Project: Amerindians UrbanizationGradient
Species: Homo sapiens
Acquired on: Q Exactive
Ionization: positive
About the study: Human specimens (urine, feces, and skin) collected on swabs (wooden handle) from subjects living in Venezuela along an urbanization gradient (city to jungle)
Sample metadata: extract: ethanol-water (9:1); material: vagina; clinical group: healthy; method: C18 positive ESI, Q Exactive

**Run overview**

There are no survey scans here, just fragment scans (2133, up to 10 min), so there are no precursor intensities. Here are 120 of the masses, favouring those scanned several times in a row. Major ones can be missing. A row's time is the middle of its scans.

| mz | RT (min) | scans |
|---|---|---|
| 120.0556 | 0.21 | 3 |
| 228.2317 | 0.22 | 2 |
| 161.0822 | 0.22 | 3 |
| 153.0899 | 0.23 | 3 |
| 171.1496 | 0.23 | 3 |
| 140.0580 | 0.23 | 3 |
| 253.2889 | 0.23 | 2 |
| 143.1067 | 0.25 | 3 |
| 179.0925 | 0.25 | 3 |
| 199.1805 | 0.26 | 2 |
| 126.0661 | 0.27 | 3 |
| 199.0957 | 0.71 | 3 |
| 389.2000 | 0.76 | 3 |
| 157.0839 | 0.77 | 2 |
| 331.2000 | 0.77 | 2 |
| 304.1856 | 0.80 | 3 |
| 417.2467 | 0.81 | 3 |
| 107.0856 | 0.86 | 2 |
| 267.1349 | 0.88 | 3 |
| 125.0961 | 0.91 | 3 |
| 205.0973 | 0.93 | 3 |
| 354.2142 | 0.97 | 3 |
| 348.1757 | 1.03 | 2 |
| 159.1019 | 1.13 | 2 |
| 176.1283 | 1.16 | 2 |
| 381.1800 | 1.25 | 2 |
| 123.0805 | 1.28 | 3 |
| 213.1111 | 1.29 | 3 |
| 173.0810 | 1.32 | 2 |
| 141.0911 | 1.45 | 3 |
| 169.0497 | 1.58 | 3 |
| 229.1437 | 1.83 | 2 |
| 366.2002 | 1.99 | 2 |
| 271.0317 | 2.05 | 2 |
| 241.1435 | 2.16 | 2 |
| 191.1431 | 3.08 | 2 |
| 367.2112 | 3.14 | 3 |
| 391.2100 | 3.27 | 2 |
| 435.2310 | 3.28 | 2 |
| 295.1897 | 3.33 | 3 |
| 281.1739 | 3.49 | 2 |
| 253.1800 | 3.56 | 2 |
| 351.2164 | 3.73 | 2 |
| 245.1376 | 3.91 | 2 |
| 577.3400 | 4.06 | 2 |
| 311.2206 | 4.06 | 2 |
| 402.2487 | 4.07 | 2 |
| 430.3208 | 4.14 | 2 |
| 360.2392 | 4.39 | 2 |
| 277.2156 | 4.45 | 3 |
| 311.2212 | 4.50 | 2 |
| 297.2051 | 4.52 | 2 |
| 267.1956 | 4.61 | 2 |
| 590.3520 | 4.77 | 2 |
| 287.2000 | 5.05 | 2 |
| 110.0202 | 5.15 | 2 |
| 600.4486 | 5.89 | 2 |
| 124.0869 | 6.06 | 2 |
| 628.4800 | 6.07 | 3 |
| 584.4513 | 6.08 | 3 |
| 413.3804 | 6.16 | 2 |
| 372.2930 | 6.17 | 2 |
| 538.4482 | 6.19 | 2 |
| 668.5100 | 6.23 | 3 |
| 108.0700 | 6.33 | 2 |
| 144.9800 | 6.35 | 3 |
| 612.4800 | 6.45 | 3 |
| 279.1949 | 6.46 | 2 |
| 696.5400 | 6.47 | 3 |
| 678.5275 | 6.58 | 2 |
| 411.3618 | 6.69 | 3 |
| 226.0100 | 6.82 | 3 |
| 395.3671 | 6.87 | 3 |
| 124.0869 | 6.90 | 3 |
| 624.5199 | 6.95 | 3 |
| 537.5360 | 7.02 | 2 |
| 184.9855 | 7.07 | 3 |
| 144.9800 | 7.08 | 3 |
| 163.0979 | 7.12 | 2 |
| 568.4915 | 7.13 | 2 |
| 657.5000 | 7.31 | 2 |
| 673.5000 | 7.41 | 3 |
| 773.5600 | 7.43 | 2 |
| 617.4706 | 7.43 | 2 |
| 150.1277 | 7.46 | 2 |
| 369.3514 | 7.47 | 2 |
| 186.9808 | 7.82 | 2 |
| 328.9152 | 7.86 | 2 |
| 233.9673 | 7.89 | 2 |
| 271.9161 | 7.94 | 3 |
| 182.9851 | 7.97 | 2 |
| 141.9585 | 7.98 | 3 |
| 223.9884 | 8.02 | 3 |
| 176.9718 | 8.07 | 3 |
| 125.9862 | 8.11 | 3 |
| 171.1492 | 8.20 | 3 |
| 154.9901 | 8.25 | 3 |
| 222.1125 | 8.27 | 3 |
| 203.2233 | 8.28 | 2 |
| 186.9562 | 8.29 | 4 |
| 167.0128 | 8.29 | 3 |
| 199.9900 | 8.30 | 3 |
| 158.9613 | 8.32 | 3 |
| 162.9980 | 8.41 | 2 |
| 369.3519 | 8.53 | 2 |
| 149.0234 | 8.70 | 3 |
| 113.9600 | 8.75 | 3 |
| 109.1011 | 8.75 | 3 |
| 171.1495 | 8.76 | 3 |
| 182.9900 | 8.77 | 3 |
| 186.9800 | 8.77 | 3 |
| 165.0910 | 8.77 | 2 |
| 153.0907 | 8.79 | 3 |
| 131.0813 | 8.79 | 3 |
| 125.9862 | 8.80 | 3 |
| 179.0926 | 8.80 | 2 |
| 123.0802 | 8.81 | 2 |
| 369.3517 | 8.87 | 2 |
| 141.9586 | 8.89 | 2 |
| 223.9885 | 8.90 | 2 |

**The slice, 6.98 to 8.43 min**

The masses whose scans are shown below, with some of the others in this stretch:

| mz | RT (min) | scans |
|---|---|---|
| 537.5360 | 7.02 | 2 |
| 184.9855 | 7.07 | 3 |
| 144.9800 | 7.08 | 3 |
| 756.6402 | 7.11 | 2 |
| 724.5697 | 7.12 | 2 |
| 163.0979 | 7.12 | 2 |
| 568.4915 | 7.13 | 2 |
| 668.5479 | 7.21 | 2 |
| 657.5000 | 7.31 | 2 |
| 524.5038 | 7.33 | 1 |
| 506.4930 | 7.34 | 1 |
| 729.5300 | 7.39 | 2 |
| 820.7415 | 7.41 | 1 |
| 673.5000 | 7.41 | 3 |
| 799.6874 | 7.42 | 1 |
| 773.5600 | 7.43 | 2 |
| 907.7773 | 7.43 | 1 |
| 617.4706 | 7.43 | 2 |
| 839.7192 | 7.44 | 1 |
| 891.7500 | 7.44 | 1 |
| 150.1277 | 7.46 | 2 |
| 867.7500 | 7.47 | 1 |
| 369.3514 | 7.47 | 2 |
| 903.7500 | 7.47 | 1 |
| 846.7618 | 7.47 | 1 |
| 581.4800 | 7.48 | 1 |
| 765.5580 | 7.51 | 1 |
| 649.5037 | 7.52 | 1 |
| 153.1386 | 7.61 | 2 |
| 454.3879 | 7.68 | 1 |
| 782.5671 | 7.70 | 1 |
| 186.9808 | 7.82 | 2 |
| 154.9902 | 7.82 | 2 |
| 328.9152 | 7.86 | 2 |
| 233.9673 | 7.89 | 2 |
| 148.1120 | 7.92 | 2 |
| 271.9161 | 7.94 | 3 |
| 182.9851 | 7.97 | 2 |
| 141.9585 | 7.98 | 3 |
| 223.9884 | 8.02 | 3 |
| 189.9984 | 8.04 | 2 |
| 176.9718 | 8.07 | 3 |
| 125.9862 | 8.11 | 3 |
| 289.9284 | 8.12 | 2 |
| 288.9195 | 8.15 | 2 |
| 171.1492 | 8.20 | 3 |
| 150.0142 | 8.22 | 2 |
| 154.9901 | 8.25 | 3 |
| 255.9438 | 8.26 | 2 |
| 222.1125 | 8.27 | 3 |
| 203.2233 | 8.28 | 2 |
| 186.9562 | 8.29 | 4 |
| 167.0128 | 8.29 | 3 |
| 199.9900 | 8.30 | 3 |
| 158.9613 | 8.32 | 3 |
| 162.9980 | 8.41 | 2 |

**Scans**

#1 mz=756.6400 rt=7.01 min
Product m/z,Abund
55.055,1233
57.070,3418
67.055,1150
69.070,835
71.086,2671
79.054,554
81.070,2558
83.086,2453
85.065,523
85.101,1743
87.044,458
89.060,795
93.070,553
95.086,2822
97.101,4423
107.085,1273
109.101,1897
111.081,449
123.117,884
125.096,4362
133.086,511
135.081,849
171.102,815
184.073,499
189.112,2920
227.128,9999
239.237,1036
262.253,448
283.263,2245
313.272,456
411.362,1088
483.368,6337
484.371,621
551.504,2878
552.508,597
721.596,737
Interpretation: Fragments with one fitting formula: 97.101 C7H13+, 95.086 C7H11+, 81.070 C6H9+, 71.086 C5H11+, 57.070 C4H9+.

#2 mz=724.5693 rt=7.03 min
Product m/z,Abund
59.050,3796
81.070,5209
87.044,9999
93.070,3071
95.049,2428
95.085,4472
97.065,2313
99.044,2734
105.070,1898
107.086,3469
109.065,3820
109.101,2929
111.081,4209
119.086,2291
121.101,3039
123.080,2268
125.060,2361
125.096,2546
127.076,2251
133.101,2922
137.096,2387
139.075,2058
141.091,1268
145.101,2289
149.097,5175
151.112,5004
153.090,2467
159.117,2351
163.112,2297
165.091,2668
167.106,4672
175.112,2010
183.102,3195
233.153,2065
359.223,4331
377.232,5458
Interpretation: Fragments with one fitting formula: 149.097 C10H13O+, 95.085 C7H11+, 87.044 C4H7O2+, 81.070 C6H9+, 59.050 C3H7O+. Ranked ion formulas (unconfirmed): C42H78NO8+ 0.43.

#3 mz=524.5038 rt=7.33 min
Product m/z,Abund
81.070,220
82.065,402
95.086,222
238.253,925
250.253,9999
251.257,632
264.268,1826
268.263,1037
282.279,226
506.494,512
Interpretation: Fragment formulas: 264.268 C18H34N+, 250.253 C17H32N+. Ion C33H66NO3+, likely [M+H]+ of C33H65NO3; structure open. (p = 0.99) Likely class: Sphingolipids.

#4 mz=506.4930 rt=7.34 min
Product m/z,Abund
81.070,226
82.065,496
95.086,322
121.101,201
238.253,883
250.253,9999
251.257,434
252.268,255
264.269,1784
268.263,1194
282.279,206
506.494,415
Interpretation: Appears at about the same time as scan 3, and together they fit one molecule, C33H65NO3, as [M+H]+ there and [M+H-H2O]+ here. So this ion is probably C33H64NO2+.

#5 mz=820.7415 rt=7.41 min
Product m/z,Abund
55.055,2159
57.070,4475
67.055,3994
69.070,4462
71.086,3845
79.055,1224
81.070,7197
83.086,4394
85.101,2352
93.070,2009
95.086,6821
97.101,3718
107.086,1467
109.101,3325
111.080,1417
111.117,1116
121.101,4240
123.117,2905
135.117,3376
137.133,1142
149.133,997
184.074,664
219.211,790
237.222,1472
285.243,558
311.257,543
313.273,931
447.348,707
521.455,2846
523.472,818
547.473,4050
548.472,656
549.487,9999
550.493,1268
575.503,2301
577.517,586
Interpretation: Fragments: 549.487 C35H65O4+, 95.086 C7H11+, 81.070 C6H9+, 57.070 C4H9+. triacylglycerol; TG 48:2; C51H94O6; [M+NH4]+. Sum composition; the individual chains are not resolved.

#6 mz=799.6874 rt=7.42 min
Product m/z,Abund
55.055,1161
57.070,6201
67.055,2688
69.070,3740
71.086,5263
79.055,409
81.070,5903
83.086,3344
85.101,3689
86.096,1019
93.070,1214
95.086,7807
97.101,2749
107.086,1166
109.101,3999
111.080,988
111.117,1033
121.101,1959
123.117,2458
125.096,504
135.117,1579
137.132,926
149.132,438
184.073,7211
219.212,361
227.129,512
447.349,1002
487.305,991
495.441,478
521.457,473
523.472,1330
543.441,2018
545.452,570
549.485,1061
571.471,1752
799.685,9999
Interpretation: Fragments with one fitting formula: 109.101 C8H13+, 95.086 C7H11+, 81.070 C6H9+, 71.086 C5H11+, 57.070 C4H9+.

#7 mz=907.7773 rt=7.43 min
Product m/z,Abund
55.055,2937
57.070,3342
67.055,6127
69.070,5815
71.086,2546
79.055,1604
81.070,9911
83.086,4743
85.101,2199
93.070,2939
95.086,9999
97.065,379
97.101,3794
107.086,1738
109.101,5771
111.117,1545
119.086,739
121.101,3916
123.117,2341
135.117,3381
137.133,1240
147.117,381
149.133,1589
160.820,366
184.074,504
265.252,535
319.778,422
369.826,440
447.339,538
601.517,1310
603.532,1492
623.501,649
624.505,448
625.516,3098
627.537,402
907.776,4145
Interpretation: Best ion formula, uncertain: C57H104NaO6+.

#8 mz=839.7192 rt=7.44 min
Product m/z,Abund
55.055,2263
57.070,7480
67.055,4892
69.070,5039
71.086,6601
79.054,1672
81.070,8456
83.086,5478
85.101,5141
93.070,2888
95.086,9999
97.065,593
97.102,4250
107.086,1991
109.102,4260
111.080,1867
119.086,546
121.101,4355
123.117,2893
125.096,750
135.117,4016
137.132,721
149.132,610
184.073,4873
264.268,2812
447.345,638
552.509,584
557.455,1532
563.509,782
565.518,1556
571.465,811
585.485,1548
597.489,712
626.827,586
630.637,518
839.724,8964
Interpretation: Fragments with one fitting formula: 95.086 C7H11+, 83.086 C6H11+, 81.070 C6H9+, 71.086 C5H11+, 57.070 C4H9+.

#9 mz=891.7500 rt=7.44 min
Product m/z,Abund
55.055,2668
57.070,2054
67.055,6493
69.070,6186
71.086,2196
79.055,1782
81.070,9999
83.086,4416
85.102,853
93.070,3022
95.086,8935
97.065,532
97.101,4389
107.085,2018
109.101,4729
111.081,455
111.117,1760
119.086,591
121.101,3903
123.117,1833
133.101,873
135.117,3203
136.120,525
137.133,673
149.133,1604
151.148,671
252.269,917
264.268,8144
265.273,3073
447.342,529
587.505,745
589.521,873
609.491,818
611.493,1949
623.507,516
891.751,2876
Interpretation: Fragments with one fitting formula: 109.101 C8H13+, 95.086 C7H11+, 81.070 C6H9+, 69.070 C5H9+, 67.055 C5H7+.

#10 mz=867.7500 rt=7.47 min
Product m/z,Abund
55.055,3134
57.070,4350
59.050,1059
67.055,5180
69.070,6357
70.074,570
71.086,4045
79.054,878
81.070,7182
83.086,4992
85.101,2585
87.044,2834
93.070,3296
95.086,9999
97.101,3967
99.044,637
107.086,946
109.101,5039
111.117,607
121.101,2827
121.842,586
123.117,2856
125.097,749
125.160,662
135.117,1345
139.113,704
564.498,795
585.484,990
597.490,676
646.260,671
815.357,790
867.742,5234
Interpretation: Fragments with one fitting formula: 109.101 C8H13+, 95.086 C7H11+, 81.070 C6H9+, 69.070 C5H9+, 67.055 C5H7+.

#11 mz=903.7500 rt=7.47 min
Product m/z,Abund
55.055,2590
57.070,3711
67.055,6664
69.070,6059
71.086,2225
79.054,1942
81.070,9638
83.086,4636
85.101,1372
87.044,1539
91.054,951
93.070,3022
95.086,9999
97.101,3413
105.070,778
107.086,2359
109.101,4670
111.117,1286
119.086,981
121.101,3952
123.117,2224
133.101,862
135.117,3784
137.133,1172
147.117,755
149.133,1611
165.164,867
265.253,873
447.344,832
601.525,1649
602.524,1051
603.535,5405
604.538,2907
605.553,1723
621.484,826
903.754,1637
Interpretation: Fragments with one fitting formula: 109.101 C8H13+, 95.086 C7H11+, 81.070 C6H9+, 69.070 C5H9+, 67.055 C5H7+.

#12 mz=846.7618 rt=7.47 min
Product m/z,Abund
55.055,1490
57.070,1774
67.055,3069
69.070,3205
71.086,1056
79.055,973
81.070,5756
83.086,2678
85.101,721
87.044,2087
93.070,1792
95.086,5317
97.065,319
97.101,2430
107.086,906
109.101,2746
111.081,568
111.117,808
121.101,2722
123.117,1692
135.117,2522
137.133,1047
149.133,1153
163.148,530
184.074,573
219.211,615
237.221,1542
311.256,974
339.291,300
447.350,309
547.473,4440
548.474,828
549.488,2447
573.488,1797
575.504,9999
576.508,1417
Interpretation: Fragments with one fitting formula: 109.101 C8H13+, 95.086 C7H11+, 81.070 C6H9+, 69.070 C5H9+, 67.055 C5H7+.

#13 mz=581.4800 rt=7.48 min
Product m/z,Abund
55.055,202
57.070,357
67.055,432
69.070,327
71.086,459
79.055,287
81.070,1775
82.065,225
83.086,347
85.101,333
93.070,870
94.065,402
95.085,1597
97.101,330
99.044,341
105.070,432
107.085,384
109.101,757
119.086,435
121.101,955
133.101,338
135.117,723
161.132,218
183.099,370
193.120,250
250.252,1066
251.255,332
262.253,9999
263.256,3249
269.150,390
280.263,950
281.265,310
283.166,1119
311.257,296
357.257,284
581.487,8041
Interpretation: Fragments with one fitting formula: 135.117 C10H15+, 109.101 C8H13+, 95.085 C7H11+, 93.070 C7H9+, 81.070 C6H9+.

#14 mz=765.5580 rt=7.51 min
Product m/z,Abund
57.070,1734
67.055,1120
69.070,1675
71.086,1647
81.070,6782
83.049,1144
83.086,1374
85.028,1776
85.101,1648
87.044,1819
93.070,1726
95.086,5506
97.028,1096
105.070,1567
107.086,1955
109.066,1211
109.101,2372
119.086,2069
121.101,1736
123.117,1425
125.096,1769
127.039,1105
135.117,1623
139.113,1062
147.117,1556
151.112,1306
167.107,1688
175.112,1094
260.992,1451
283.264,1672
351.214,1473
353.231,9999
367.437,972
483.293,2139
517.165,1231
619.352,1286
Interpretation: Fragments with one fitting formula: 119.086 C9H11+, 109.101 C8H13+, 107.086 C8H11+, 95.086 C7H11+, 81.070 C6H9+.

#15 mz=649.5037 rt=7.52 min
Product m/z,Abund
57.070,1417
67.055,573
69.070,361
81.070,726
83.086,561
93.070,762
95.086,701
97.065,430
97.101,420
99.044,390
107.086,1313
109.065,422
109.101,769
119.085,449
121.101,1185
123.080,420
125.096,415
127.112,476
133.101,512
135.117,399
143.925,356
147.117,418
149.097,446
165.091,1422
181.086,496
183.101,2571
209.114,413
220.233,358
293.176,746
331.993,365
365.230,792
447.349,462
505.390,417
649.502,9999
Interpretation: Fragments with one fitting formula: 109.101 C8H13+, 107.086 C8H11+, 93.070 C7H9+, 81.070 C6H9+, 57.070 C4H9+.

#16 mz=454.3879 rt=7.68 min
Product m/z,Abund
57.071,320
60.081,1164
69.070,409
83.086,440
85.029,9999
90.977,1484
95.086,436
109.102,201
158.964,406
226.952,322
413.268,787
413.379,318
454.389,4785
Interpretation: Level 3: CAR 20:1 | C27H51NO4 | [M+H]+.

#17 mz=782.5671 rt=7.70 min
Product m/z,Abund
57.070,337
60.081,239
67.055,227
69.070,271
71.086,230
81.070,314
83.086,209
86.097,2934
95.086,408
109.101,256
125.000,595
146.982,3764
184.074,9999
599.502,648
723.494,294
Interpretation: Assigned ions: 146.982 C2H5NaO4P+, 95.086 C7H11+, 86.097 C5H12N+. Composition C42H82NNaO8P+; not identified further. (p = 0.95)

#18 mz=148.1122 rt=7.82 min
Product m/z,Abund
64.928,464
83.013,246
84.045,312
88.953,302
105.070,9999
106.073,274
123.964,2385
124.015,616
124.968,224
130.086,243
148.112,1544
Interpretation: Composition C10H14N+; not identified further. (p = 0.99)

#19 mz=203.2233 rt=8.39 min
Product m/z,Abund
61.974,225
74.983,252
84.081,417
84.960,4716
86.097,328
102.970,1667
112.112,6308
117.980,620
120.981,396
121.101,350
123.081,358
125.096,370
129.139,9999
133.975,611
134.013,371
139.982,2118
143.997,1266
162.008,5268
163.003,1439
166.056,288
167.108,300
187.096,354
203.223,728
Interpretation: Likely Spermine, NCCCNCCCCNCCCN (C10H26N4, [M+H]+). Much of the strong signal is not assigned to this ion.

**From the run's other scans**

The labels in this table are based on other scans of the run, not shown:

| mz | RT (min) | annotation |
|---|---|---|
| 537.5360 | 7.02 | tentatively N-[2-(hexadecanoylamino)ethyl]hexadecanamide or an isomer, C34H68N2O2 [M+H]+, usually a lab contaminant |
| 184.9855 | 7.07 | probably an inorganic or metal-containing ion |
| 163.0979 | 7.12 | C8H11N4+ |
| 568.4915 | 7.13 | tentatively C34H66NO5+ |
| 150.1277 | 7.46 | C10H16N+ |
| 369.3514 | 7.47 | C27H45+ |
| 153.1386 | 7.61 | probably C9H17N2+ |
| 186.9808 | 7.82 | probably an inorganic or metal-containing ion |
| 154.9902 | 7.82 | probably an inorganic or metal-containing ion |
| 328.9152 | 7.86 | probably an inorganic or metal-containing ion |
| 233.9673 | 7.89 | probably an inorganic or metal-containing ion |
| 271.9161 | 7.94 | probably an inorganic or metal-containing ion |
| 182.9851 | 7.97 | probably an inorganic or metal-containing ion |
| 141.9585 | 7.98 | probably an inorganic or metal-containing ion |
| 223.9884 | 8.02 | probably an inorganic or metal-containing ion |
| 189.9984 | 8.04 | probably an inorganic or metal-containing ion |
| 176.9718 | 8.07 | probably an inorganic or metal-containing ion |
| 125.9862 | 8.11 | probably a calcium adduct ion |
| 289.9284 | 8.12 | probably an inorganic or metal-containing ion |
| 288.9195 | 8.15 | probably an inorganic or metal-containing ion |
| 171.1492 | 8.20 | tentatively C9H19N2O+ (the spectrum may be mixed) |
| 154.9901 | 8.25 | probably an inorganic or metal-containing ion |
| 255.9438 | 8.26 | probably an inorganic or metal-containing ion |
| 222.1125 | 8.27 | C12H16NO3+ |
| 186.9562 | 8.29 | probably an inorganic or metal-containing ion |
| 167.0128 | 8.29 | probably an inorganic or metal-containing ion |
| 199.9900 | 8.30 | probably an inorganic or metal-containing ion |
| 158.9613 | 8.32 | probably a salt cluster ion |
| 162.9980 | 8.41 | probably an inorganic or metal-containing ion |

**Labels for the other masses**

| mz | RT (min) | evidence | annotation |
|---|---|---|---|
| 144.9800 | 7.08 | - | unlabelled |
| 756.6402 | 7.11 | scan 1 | unlabelled |
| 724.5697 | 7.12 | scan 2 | unlabelled |
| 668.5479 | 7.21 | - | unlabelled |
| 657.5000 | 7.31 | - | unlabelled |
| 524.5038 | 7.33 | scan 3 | probably C33H65NO3 [M+H]+ |
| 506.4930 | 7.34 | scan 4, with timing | probably [M+H-H2O]+ of the molecule that gives 524.5038 (C33H65NO3) |
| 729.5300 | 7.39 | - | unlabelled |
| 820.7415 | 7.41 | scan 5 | TG 48:2, C51H94O6 [M+NH4]+ |
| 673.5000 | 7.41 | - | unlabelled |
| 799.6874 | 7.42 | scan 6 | unlabelled |
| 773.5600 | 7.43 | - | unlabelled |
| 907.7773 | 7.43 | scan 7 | tentatively C57H104NaO6+ |
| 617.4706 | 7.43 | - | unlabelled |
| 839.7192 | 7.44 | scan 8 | unlabelled |
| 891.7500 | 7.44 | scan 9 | unlabelled |
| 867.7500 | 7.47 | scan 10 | unlabelled |
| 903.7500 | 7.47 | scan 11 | unlabelled |
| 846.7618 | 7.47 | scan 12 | unlabelled |
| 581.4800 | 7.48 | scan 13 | unlabelled |
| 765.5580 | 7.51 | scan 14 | unlabelled |
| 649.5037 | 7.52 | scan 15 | unlabelled |
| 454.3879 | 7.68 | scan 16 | CAR 20:1, C27H51NO4 [M+H]+ |
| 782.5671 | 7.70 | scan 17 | C42H82NNaO8P+ |
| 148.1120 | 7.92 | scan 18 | C10H14N+ |
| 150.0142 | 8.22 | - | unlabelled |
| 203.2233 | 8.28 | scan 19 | likely Spermine, C10H26N4 [M+H]+ (the spectrum may be mixed) |

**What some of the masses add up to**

- At 7.33 min, 2 masses probably come from one molecule, C33H65NO3: 524.5038 [M+H]+ and 506.4930 [M+H-H2O]+.